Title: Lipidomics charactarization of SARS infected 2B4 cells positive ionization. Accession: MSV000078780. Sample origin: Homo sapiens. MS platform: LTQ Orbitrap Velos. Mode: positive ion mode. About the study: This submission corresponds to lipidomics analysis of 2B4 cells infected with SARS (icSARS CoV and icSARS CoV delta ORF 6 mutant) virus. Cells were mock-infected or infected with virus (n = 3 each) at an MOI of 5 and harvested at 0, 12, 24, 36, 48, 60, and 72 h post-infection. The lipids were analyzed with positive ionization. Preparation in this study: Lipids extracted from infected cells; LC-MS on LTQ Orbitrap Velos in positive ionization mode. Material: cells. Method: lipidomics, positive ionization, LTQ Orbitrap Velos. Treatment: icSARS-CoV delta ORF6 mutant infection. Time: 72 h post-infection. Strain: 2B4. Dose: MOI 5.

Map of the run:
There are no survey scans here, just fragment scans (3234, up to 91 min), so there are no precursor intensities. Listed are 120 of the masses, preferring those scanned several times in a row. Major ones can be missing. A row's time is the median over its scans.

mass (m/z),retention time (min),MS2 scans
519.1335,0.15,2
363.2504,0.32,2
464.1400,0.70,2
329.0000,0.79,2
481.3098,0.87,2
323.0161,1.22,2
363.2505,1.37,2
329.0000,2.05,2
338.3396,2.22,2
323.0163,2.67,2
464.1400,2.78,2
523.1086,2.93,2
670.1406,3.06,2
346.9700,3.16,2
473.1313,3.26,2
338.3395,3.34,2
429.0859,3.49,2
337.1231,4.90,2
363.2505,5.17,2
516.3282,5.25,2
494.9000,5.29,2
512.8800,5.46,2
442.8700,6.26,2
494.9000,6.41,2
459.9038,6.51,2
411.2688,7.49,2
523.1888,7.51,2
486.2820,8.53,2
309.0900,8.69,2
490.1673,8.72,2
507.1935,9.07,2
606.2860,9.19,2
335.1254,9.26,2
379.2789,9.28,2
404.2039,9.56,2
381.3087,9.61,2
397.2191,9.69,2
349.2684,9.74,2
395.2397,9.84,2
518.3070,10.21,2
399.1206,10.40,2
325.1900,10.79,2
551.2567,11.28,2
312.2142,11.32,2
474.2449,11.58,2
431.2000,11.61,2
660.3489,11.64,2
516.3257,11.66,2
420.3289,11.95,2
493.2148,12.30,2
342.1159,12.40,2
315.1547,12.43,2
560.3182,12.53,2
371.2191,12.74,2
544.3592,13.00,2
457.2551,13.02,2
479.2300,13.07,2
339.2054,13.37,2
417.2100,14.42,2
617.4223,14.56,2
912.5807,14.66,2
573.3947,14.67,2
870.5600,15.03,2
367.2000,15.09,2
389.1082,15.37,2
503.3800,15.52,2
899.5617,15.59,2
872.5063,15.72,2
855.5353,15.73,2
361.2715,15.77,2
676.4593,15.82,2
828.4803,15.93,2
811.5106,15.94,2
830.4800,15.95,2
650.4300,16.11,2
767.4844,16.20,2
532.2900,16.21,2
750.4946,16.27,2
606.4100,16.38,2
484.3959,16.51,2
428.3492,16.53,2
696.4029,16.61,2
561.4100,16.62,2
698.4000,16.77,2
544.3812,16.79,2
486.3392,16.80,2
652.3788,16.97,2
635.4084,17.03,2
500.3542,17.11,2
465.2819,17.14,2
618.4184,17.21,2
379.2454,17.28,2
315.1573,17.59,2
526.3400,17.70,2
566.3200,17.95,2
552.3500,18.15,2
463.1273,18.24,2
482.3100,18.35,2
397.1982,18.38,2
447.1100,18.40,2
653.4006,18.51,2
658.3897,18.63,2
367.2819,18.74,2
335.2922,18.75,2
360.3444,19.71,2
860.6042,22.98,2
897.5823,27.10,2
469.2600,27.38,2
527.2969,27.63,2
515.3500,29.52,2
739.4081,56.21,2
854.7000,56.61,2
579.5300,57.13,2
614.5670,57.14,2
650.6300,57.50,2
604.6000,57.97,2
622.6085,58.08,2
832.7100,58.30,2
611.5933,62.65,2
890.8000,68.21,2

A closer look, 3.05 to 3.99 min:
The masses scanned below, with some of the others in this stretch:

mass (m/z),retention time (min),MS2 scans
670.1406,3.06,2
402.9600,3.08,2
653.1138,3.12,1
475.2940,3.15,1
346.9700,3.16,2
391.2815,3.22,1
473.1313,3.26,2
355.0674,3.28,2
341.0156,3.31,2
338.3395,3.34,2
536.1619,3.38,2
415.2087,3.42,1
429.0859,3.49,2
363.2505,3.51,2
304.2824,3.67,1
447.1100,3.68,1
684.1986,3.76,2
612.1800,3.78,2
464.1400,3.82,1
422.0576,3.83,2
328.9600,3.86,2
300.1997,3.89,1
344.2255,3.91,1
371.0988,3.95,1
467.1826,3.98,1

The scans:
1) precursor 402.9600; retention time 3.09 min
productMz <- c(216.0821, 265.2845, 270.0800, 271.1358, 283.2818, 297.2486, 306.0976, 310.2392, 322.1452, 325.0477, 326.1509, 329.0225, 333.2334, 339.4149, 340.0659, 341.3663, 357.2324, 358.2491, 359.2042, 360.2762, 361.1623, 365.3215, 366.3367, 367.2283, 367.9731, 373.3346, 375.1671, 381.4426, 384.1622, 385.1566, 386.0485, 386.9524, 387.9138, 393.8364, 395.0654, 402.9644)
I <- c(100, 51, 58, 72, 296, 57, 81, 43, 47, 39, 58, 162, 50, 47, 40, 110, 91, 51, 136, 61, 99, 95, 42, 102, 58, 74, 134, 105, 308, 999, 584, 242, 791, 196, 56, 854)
Reads as inorganic or metal-containing ion. This scan alone may not settle the call. (p = 0.60)

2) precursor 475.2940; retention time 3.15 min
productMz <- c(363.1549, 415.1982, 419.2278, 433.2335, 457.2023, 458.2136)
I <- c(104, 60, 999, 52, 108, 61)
Best ion formula, uncertain: C28H44O4P+. This scan alone may not settle the call. Much of the strong signal is not assigned to this ion.

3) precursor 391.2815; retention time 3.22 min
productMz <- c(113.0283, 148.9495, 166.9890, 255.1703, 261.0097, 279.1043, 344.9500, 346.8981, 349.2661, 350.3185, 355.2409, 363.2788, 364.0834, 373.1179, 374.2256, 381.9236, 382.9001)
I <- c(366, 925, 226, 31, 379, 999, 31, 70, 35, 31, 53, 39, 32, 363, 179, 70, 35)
Best ion formula, uncertain: C24H39O4+. This scan alone may not settle the call. Much of the strong signal is not assigned to this ion.

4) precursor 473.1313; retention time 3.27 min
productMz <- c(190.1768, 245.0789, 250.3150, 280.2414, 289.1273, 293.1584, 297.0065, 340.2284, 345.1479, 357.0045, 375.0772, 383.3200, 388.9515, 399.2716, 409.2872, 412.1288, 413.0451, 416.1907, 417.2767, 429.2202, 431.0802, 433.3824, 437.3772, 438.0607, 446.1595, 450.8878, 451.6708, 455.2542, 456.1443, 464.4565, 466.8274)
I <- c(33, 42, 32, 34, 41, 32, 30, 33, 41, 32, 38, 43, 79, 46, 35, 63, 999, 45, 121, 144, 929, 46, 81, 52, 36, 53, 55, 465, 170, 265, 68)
Tentatively Clofazimine, CC(C)N=c1cc2n(-c3ccc(Cl)cc3)c3ccccc3nc-2cc1Nc1ccc(Cl)cc1 (C27H22Cl2N4, [M+H]+). (p = 0.61). Likely class: Diazanaphthalenes.
Annotated peaks: 431.0802 C24H17Cl2N4+ loss of C3H6 | 245.0789 C15H9N4+
Structure candidates for C27H22Cl2N4 [M+H]+, most likely first: 61% Clofazimine, CC(C)N=c1cc2n(-c3ccc(Cl)cc3)c3ccccc3nc-2cc1Nc1ccc(Cl)cc1 | 39% none of these

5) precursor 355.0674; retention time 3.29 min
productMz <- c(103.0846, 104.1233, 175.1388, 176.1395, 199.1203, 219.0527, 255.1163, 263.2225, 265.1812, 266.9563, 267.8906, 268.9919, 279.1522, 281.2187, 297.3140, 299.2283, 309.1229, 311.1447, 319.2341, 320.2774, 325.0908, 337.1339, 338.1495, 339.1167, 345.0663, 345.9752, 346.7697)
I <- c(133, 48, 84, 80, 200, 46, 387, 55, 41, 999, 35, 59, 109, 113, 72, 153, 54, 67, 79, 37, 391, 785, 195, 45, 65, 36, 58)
Reads as siloxane background ion. This scan alone may not settle the call. (p = 0.93)

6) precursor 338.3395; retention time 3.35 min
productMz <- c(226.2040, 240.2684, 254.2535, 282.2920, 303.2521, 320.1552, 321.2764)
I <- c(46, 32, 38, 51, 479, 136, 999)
Best ion formula, uncertain: C22H44NO+. This scan alone may not settle the call. Much of the strong signal is not assigned to this ion.

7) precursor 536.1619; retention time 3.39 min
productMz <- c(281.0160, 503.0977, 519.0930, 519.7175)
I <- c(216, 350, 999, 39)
Reads as siloxane background ion. This scan alone may not settle the call. (p = 0.93)

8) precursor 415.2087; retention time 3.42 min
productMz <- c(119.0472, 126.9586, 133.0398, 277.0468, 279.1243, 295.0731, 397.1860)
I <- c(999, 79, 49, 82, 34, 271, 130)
Best ion formula, uncertain: C24H31O6+. This scan alone may not settle the call. (p = 0.72).
Annotated peaks: 119.0472 C8H7O+

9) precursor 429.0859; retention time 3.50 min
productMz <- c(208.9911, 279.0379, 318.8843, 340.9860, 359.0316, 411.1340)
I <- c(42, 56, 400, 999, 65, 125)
Reads as siloxane background ion. This scan alone may not settle the call. (p = 0.93)

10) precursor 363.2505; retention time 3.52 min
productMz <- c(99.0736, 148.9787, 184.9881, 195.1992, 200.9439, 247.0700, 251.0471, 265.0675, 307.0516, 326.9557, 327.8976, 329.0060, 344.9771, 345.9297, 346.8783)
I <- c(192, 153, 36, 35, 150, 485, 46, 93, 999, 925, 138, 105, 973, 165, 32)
Best ion formula, uncertain: C22H35O4+. This scan alone may not settle the call. Much of the strong signal is not assigned to this ion.

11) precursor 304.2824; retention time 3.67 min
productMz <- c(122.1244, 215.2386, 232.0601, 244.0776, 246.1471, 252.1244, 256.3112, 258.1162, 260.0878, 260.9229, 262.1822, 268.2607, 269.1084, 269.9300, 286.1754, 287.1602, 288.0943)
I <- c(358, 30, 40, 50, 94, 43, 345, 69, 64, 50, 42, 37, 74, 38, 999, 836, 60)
The ion is C17H38NO3+. This scan alone may not settle the call. Much of the strong signal is not assigned to this ion.

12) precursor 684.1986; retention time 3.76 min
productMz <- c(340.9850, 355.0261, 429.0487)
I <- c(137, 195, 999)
Reads as siloxane background ion. This scan alone may not settle the call. (p = 0.93)

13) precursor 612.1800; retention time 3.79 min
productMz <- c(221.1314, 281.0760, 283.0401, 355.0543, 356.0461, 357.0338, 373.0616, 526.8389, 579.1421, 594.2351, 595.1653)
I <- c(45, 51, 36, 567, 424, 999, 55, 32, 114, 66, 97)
Reads as siloxane background ion. This scan alone may not settle the call. (p = 0.93)

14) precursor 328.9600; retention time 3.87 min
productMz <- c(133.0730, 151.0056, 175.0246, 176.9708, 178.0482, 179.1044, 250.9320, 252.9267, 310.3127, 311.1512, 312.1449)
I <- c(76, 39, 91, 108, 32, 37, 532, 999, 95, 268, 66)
Tentative formulas, best first: C8H9O10S2+ 0.09. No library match.

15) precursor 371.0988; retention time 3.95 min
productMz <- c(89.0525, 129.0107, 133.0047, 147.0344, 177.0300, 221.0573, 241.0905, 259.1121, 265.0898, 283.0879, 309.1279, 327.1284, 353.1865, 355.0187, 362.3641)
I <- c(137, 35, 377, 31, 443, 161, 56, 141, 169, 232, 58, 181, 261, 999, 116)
Reads as siloxane background ion. This scan alone may not settle the call. (p = 0.93)

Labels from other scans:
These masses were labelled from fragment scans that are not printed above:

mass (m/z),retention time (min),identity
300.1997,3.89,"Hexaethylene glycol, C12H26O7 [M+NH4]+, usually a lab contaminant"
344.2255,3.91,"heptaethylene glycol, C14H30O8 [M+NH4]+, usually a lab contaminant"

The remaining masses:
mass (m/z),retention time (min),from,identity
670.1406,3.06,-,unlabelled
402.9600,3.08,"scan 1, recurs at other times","probably an inorganic or metal-containing ion (perhaps background, or a peak's tail)"
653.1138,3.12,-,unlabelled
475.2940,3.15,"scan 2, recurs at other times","tentatively C28H44O4P+ (the spectrum may be mixed) (perhaps background, or a peak's tail)"
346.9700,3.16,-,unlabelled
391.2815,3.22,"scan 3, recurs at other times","tentatively C24H39O4+ (the spectrum may be mixed) (perhaps background, or a peak's tail)"
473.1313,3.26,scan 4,"tentatively Clofazimine, C27H22Cl2N4 [M+H]+"
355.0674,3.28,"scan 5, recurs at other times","probably a siloxane background ion (perhaps background, or a peak's tail)"
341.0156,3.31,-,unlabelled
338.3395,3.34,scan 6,tentatively C22H44NO+ (the spectrum may be mixed)
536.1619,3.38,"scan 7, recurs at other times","probably a siloxane background ion (perhaps background, or a peak's tail)"
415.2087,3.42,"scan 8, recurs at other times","tentatively C24H31O6+ (perhaps background, or a peak's tail)"
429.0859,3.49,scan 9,probably a siloxane background ion
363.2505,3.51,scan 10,tentatively C22H35O4+ (the spectrum may be mixed)
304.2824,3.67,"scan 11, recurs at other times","probably C17H38NO3+ (the spectrum may be mixed) (perhaps background, or a peak's tail)"
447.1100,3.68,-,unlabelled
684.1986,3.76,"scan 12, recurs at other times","probably a siloxane background ion (perhaps background, or a peak's tail)"
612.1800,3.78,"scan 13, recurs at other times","probably a siloxane background ion (perhaps background, or a peak's tail)"
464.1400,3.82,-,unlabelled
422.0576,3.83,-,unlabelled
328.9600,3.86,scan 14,unlabelled
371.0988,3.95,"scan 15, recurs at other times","probably a siloxane background ion (perhaps background, or a peak's tail)"
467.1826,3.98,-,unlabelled